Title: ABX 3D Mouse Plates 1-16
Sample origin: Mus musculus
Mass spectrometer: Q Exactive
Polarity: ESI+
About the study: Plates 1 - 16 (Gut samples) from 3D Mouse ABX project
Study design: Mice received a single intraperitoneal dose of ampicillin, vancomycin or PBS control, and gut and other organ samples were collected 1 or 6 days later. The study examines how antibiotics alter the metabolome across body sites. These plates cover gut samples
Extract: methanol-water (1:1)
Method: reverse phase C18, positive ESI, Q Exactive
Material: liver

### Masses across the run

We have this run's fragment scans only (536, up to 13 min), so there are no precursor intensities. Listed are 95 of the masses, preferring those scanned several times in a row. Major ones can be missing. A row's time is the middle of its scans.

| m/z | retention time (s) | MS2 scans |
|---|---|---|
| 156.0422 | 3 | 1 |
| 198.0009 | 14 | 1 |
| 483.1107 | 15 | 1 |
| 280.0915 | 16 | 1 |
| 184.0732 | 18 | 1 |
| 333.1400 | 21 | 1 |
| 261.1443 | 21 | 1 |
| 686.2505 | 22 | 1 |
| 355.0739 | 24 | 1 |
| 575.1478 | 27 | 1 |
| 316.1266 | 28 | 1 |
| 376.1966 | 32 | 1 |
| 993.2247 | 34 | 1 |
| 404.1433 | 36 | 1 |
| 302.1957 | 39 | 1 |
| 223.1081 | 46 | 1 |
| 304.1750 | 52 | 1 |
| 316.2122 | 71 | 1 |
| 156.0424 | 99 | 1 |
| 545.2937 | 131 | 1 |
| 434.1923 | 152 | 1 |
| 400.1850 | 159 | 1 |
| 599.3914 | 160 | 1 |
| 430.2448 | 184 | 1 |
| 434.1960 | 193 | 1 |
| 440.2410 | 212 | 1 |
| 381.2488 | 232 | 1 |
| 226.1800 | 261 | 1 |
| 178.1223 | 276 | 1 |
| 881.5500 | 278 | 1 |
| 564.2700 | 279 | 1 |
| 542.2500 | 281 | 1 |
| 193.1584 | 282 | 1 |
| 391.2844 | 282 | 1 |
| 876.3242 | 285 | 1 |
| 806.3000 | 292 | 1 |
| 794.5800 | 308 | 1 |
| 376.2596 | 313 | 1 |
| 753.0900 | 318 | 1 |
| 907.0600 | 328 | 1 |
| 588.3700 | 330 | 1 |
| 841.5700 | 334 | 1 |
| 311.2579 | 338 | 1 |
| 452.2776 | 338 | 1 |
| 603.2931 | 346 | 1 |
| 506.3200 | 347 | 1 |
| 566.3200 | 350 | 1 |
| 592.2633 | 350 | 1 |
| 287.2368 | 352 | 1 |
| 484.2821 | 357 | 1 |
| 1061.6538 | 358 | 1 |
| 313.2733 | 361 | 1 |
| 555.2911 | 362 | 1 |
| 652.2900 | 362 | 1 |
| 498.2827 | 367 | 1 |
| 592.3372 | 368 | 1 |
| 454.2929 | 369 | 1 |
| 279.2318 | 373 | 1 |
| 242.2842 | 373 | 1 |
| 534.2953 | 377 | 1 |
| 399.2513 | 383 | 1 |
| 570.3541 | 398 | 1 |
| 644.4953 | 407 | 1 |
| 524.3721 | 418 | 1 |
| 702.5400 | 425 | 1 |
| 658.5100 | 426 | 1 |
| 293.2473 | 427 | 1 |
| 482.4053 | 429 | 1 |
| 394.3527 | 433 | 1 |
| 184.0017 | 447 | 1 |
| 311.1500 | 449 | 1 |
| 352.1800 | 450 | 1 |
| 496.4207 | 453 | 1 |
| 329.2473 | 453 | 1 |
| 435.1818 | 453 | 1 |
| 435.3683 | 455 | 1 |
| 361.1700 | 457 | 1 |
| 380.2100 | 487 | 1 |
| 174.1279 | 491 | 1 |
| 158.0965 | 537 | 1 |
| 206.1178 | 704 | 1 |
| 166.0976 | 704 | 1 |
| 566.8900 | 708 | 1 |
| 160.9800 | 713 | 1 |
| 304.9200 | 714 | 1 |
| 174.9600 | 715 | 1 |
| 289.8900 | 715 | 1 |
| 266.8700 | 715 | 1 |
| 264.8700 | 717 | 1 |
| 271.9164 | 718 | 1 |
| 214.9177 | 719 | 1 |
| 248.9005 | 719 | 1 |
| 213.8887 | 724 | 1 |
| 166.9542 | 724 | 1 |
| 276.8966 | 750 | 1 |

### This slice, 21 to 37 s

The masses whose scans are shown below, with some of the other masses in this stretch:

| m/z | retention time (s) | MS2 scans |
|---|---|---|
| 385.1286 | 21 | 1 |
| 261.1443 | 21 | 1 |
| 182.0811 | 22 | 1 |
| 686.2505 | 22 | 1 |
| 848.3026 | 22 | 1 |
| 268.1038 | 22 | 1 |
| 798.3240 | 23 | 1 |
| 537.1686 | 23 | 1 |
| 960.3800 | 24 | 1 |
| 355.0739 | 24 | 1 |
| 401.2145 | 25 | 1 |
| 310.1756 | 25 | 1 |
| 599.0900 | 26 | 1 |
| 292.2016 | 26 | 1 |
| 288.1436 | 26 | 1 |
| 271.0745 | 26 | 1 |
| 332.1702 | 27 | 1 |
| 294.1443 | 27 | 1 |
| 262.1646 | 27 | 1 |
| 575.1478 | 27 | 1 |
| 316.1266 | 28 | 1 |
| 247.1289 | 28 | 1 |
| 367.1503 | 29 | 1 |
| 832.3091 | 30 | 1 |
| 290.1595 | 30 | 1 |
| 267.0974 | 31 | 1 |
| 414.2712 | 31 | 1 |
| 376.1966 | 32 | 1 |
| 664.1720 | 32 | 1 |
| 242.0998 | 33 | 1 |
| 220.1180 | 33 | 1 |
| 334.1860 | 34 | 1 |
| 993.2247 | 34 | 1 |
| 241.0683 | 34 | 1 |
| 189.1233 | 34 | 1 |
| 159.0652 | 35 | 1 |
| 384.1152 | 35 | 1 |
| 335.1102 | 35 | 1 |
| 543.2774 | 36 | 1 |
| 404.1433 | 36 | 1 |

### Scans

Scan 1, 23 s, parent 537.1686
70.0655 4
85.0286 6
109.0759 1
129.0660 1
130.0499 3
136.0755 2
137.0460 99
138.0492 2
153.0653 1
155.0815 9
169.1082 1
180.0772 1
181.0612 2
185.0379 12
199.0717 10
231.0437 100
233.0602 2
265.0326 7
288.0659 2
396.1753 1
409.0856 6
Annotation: Likely Inosine, O=c1nc[nH]c2c1ncn2C1OC(CO)C(O)C1O (C10H12N4O5, [2M+H]+). Another ion of the same compound would help confirm this. Estimated probability 0.73.
Assigned peaks: 409.0856 C13H13N8O8+; 265.0326 C8H5N6O5+; 199.0717 C8H11N2O4+; 155.0815 C7H11N2O2+; 137.0460 C5H5N4O+; 85.0286 C4H5O2+

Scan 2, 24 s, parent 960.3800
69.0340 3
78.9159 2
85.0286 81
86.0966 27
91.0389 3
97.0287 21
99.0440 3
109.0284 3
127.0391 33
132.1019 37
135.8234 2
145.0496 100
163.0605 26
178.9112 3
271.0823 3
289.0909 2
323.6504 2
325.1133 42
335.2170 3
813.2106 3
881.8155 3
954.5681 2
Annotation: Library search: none. No formula scored well. By mass alone: 163.0605 C6H11O5+, 132.1019 C6H14NO2+, 127.0391 C6H7O3+, 97.0287 C5H5O2+, 86.0966 C5H12N+, 85.0286 C4H5O2+.

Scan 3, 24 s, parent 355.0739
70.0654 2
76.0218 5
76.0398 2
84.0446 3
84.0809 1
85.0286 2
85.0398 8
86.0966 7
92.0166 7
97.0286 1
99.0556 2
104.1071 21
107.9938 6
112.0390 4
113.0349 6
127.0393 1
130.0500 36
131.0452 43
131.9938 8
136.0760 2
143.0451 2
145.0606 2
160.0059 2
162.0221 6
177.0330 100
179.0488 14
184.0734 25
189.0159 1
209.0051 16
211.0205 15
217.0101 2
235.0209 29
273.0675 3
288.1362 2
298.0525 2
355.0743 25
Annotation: [M+H]+ of C10H18N4O6S2; probably Cys-Gly disulfide, NC(CSSCC(N)C(=O)NCC(=O)O)C(=O)NCC(=O)O or a near isomer. Estimated probability 0.73.
Assigned peaks: 355.0743 precursor; 235.0209 C7H11N2O3S2+; 211.0205 C5H11N2O3S2+; 209.0051 C5H9N2O3S2+; 179.0488 C5H11N2O3S+; 177.0330 C5H9N2O3S+; 162.0221 C5H8NO3S+; 131.0452 C4H7N2O3+; 130.0500 C5H8NO3+; 113.0349 C4H5N2O2+; 112.0390 C5H6NO2+; 104.1071 C5H14NO+; 92.0166 C2H6NOS+; 86.0966 C5H12N+; 85.0398 C3H5N2O+; 76.0218 C2H6NS+

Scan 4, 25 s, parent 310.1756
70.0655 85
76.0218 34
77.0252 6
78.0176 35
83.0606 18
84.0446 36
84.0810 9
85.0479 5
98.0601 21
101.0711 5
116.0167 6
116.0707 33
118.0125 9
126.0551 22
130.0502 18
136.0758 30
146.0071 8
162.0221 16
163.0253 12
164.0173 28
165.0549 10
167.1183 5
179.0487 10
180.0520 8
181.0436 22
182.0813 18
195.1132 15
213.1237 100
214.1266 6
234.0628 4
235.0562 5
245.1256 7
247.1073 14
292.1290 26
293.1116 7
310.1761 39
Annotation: [M+H]+ of C15H23N3O4; probably Pro-Pro-Pro, O=C(O)C1CCCN1C(=O)C1CCCN1C(=O)C1CCCN1 or a near isomer. Estimated probability 0.74.
Assigned peaks: 310.1761 precursor; 247.1073 C13H15N2O3+; 213.1237 C10H17N2O3+ loss of C5H7NO; 195.1132 C10H15N2O2+; 182.0813 C9H12NO3+; 167.1183 C9H15N2O+; 165.0549 C9H9O3+; 136.0758 C8H10NO+; 130.0502 C5H8NO3+; 126.0551 C6H8NO2+; 116.0707 C5H10NO2+; 101.0711 C4H9N2O+; 98.0601 C5H8NO+; 84.0810 C5H10N+; 84.0446 C4H6NO+; 83.0606 C4H7N2+; 70.0655 C4H8N+

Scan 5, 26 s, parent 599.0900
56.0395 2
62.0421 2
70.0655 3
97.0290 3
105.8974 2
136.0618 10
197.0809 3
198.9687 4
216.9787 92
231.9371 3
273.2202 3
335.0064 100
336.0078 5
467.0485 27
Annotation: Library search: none. Formula candidates: C17H25N6O14P2+ 0.26. Losses from the precursor: C5H8O4 to 467.0485. By mass alone: 136.0618 C5H6N5+.

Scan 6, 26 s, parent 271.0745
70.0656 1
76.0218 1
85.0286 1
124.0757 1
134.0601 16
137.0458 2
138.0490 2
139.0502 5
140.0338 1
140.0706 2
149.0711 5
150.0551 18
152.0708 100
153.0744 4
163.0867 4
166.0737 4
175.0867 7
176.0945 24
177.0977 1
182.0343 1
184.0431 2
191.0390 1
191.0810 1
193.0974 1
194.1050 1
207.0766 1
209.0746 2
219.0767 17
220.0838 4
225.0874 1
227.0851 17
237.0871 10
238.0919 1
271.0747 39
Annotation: [M+H]+ of C11H14N2O4S; best candidate, uncertain: Cc1ncc(CO)c(C2NC(C(=O)O)CS2)c1O. Estimated probability 0.55.
Ranked candidates for C11H14N2O4S [M+H]+: Cc1ncc(CO)c(C2NC(C(=O)O)CS2)c1O: 55%; Cc1ncc(CO)c(C=NC(CS)C(=O)O)c1O (in silico): 7%; other: 38%
Assigned peaks: 271.0747 precursor; 237.0871 C11H13N2O4+ loss of H2S; 227.0851 C10H15N2O2S+ loss of CO2; 219.0767 C11H11N2O3+; 176.0945 C10H12N2O+•; 175.0867 C10H11N2O+ loss of CH4O3S; 163.0867 C9H11N2O+; 152.0708 C8H10NO2+; 150.0551 C8H8NO2+; 149.0711 C8H9N2O+; 139.0502 C6H7N2O2+; 134.0601 C8H8NO+

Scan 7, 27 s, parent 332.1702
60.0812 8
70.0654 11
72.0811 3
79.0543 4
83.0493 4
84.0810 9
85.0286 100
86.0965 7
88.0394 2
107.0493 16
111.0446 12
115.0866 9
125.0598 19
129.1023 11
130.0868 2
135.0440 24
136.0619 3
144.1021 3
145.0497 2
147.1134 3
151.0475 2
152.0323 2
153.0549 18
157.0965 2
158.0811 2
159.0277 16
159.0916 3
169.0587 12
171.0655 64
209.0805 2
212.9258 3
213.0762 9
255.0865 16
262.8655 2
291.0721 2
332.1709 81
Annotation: A weak lead: CAR 8:2;O3, C15H25NO7, [M+H]+. Estimated probability 0.50.
Assigned peaks: 332.1709 precursor; 255.0865 C12H15O6+; 213.0762 C10H13O5+; 171.0655 C8H11O4+; 153.0549 C8H9O3+; 135.0440 C8H7O2+; 125.0598 C7H9O2+; 111.0446 C6H7O2+; 107.0493 C7H7O+; 86.0965 C5H12N+; 85.0286 C4H5O2+; 84.0810 C5H10N+; 83.0493 C5H7O+; 79.0543 C6H7+; 70.0654 C4H8N+; 60.0812 C3H10N+

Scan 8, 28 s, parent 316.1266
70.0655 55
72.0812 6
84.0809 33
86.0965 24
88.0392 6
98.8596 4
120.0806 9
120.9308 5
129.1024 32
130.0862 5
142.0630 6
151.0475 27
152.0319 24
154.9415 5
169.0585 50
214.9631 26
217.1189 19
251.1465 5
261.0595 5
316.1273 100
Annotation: [M+Na]+ of C14H19N3O4; probably Phe-Gln, NC(=O)CCC(NC(=O)C(N)Cc1ccccc1)C(=O)O or a near isomer. Estimated probability 0.89. Likely class: Carboxylic acids and derivatives.
Assigned peaks: 316.1273 precursor; 217.1189 C9H17N2O4+ loss of C5H2NNa; 169.0585 C5H10N2NaO3+; 152.0319 C5H7NNaO3+; 151.0475 C5H8N2NaO2+; 142.0630 C8H9NNa+; 130.0862 C6H12NO2+; 129.1024 C6H13N2O+; 120.0806 C8H10N+; 88.0392 C3H6NO2+; 86.0965 C5H12N+; 84.0809 C5H10N+; 72.0812 C4H10N+; 70.0655 C4H8N+

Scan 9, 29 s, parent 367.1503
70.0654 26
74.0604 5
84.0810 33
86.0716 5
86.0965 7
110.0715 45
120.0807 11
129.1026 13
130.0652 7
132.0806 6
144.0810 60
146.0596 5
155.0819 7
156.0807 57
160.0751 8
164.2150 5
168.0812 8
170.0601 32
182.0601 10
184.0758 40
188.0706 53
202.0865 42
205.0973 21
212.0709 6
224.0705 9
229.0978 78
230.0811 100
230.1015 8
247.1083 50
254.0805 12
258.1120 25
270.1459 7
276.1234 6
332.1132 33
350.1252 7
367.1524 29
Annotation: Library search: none. Formula candidates: C17H23N2O7+ 0.80. Under C17H23N2O7+: peaks explained: 350.1252 C17H20NO7+, 332.1132 C17H18NO6+, 276.1234 C15H18NO4+, 258.1120 C15H16NO3+, 254.0805 C15H12NO3+, 247.1083 C13H15N2O3+, 230.0811 C13H12NO3+, 229.0978 C13H13N2O2+, 224.0705 C14H10NO2+, 205.0973 C11H13N2O2+, 202.0865 C12H12NO2+, 188.0706 C11H10NO2+, 184.0758 C12H10NO+, 182.0601 C12H8NO+, 170.0601 C11H8NO+, 168.0812 C12H10N+, 160.0751 C10H10NO+, 156.0807 C11H10N+, 155.0819 C7H11N2O2+, 146.0596 C9H8NO+, 144.0810 C10H10N+, 132.0806 C9H10N+, 130.0652 C9H8N+, 129.1026 C6H13N2O+, 120.0807 C8H10N+, 86.0965 C5H12N+, 84.0810 C5H10N+, 74.0604 C3H8NO+, 70.0654 C4H8N+. Losses from the precursor: H2O + NH3 to 332.1132, C6H10O5 to 205.0973.

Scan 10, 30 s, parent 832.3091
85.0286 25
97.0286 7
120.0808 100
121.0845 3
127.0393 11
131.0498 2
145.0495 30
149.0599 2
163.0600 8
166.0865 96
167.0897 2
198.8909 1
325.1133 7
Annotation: Best ion formula, uncertain: C33H54NO23+. Estimated probability 0.59.
Assigned peaks: 325.1133 C12H21O10+; 166.0865 C9H12NO2+; 163.0600 C6H11O5+; 145.0495 C6H9O4+; 127.0393 C6H7O3+; 120.0808 C8H10N+; 97.0286 C5H5O2+; 85.0286 C4H5O2+

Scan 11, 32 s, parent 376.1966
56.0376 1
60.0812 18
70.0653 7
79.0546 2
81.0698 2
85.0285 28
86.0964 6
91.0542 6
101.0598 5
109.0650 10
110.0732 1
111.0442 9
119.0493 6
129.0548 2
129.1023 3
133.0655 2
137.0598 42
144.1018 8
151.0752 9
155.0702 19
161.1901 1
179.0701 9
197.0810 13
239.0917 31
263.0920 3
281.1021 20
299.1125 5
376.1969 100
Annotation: Ion formula C17H30NO8+; adduct and structure open. Estimated probability 0.97.
Assigned peaks: 376.1969 precursor; 299.1125 C14H19O7+; 281.1021 C14H17O6+; 263.0920 C14H15O5+; 197.0810 C10H13O4+; 179.0701 C10H11O3+; 155.0702 C8H11O3+; 151.0752 C9H11O2+; 144.1018 C7H14NO2+; 137.0598 C8H9O2+; 133.0655 C9H9O+; 129.0548 C6H9O3+; 119.0493 C8H7O+; 111.0442 C6H7O2+; 109.0650 C7H9O+; 101.0598 C5H9O2+; 91.0542 C7H7+; 86.0964 C5H12N+; 85.0285 C4H5O2+; 81.0698 C6H9+; 70.0653 C4H8N+; 60.0812 C3H10N+

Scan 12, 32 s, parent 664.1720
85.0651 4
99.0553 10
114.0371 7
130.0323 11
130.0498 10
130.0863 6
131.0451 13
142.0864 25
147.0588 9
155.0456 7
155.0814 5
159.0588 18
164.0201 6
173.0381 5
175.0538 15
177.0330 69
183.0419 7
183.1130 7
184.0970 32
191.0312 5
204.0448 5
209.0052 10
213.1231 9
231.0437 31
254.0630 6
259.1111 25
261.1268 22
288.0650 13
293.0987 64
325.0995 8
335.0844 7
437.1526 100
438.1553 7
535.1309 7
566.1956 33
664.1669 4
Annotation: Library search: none. No formula scored well. Losses from the precursor: H3PO4 to 566.1956. By mass alone: 155.0814 C7H11N2O2+, 155.0456 C6H7N2O3+, 142.0864 C7H12NO2+, 130.0863 C6H12NO2+, 130.0498 C5H8NO3+, 99.0553 C4H7N2O+.

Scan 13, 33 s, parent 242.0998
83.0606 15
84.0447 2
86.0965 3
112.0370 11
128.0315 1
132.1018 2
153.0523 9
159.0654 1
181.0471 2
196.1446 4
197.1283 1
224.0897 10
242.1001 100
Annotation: Likely pantothenic acid, CC(C)(CO)C(O)C(=O)NCCC(=O)O (C9H17NO5, [M+Na]+). Estimated probability 0.88.
Ranked candidates for C9H17NO5 [M+Na]+: pantothenic acid, CC(C)(CO)C(O)C(=O)NCCC(=O)O: 88%; other: 12%
Assigned peaks: 242.1001 precursor; 224.0897 C9H15NNaO4+ loss of H2O; 181.0471 C7H10NaO4+ loss of C2H7NO; 159.0654 C7H11O4+ loss of C2H6NNaO; 153.0523 C6H10NaO3+ loss of C3H7NO2; 132.1018 C6H14NO2+; 128.0315 C3H7NNaO3+; 112.0370 C3H7NNaO2+; 86.0965 C5H12N+; 84.0447 C4H6NO+

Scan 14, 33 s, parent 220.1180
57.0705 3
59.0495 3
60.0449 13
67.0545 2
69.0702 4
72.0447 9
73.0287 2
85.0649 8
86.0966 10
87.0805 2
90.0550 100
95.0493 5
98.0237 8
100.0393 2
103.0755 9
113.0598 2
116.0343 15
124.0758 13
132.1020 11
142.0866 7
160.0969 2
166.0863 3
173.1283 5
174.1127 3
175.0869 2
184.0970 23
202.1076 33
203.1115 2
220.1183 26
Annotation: Comes out with scan 13, and together they fit one molecule, C9H17NO5, as [M+Na]+ there and [M+H]+ here. Neutral formula C9H17NO5 ([M+H]+); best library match pantothenic acid, SMILES CC(C)(CO)C(O)C(=O)NCCC(=O)O. Compound class: Organic oxygen compounds / Organooxygen compounds.
Assigned peaks: 220.1183 precursor; 202.1076 C9H16NO4+ loss of H2O; 184.0970 C9H14NO3+ loss of 2 H2O; 174.1127 C8H16NO3+ loss of CH2O2; 166.0863 C9H12NO2+ loss of 3 H2O; 160.0969 C7H14NO3+ loss of C2H4O2; 142.0866 C7H12NO2+ loss of C2H6O3; 124.0758 C7H10NO+; 116.0343 C4H6NO3+; 113.0598 C6H9O2+; 103.0755 C5H11O2+; 100.0393 C4H6NO2+; 98.0237 C4H4NO2+; 95.0493 C6H7O+; 90.0550 C3H8NO2+; 87.0805 C5H11O+; 86.0966 C5H12N+; 85.0649 C5H9O+; 73.0287 C3H5O2+; 72.0447 C3H6NO+; 69.0702 C5H9+; 67.0545 C5H7+; 59.0495 C3H7O+; 57.0705 C4H9+

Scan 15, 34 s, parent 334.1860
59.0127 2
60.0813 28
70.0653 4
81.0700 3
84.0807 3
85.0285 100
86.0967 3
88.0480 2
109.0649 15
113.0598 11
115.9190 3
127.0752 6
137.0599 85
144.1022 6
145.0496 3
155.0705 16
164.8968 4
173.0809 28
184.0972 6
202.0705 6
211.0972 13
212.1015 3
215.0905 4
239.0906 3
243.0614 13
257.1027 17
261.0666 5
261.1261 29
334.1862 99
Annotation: A weak lead: CAR 8:1;O3, C15H27NO7, [M+H]+. Estimated probability 0.63.
Assigned peaks: 334.1862 precursor; 257.1027 C12H17O6+; 202.0705 C8H12NO5+; 184.0972 C9H14NO3+; 173.0809 C8H13O4+; 155.0705 C8H11O3+; 144.1022 C7H14NO2+; 137.0599 C8H9O2+; 127.0752 C7H11O2+; 113.0598 C6H9O2+; 109.0649 C7H9O+; 85.0285 C4H5O2+; 60.0813 C3H10N+

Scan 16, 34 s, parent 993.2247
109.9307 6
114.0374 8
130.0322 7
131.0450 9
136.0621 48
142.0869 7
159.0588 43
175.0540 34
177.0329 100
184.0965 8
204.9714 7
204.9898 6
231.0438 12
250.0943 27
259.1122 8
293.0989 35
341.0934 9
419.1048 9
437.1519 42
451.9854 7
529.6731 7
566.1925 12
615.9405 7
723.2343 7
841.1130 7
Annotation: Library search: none. No formula scored well. By mass alone: 142.0869 C7H12NO2+, 136.0621 C5H6N5+.

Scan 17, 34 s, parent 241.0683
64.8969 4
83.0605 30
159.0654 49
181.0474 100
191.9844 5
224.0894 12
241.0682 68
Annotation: Likely triacetin, CC(=O)OCC(COC(C)=O)OC(C)=O (C9H14O6, [M+Na]+). Estimated probability 0.84.
Ranked candidates for C9H14O6 [M+Na]+: triacetin, CC(=O)OCC(COC(C)=O)OC(C)=O: 84%; other: 16%
Assigned peaks: 241.0682 precursor; 181.0474 C7H10NaO4+ loss of C2H4O2; 159.0654 C7H11O4+ loss of C2H3NaO2

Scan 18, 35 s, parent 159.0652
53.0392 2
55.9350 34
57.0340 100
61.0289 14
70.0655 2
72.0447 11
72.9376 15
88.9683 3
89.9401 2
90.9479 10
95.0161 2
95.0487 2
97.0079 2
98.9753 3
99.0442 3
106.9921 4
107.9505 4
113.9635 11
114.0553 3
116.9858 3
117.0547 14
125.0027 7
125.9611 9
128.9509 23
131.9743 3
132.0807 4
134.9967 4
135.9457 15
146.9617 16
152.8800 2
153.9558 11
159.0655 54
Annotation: Best ion formula, uncertain: C7H11O4+.

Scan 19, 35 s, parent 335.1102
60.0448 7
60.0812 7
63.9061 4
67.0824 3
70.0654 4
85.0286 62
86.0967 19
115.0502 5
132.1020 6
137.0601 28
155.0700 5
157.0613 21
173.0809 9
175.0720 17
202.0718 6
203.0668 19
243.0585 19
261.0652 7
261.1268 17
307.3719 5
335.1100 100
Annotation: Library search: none. No formula scored well. By mass alone: 157.0613 C6H9N2O3+, 137.0601 C8H9O2+, 132.1020 C6H14NO2+, 115.0502 C4H7N2O2+, 86.0967 C5H12N+, 85.0286 C4H5O2+, 70.0654 C4H8N+, 60.0812 C3H10N+, 60.0448 C2H6NO+.

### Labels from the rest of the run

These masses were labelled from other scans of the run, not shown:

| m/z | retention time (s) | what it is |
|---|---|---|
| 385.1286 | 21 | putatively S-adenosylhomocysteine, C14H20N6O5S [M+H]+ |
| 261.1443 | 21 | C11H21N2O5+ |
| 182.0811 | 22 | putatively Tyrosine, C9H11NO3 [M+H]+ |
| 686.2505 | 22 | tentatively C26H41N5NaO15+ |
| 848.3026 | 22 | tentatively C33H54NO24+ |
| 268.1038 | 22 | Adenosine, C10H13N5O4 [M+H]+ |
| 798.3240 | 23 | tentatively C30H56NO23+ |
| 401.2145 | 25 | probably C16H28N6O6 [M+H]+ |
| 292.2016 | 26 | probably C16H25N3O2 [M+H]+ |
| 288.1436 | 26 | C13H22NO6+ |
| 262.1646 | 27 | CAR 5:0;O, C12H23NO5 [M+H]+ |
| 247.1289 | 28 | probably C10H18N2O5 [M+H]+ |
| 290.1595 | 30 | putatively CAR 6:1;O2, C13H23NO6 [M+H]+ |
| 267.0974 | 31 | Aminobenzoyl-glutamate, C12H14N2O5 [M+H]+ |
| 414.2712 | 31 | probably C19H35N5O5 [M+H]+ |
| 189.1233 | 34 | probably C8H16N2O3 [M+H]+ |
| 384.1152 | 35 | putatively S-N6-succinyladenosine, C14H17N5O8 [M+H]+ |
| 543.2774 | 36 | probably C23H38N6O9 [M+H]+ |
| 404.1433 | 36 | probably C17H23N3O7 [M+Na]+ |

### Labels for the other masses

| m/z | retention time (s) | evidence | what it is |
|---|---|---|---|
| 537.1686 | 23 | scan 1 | likely Inosine, C10H12N4O5 [2M+H]+ |
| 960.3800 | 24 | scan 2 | not assigned |
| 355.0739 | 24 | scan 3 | likely Cys-Gly disulfide or an isomer, C10H18N4O6S2 [M+H]+ |
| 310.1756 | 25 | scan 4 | likely Pro-Pro-Pro or an isomer, C15H23N3O4 [M+H]+ |
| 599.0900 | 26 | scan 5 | not assigned |
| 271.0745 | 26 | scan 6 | tentatively Cc1ncc(CO)c(C2NC(C(=O)O)CS2)c1O, C11H14N2O4S [M+H]+ |
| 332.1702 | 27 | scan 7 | tentatively CAR 8:2;O3, C15H25NO7 [M+H]+ |
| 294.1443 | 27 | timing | probably [M+H]+ of the molecule that gives 316.1266 (likely Phe-Gln or an isomer) |
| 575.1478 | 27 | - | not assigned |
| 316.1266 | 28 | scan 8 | likely Phe-Gln or an isomer, C14H19N3O4 [M+Na]+ |
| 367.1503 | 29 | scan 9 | not assigned |
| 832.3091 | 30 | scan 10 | tentatively C33H54NO23+ |
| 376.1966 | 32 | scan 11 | C17H30NO8+ |
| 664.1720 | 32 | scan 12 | not assigned |
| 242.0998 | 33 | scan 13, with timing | probably [M+Na]+ of the molecule that gives 220.1180 (putatively pantothenic acid) |
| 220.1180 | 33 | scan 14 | putatively pantothenic acid, C9H17NO5 [M+H]+ |
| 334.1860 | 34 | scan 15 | tentatively CAR 8:1;O3, C15H27NO7 [M+H]+ |
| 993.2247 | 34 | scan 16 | not assigned |
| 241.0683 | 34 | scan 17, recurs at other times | likely triacetin, C9H14O6 [M+Na]+ (perhaps background, or a peak's tail) |
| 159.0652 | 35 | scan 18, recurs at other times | tentatively C7H11O4+ (perhaps background, or a peak's tail) |
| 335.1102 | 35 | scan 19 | not assigned |

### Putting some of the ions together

- At 28 s, 2 masses probably come from one molecule, likely Phe-Gln or an isomer (C14H19N3O4): 316.1266 [M+Na]+ and 294.1443 [M+H]+.
- At 33 s, 2 masses probably come from one molecule, putatively pantothenic acid (C9H17NO5): 220.1180 [M+H]+ and 242.0998 [M+Na]+.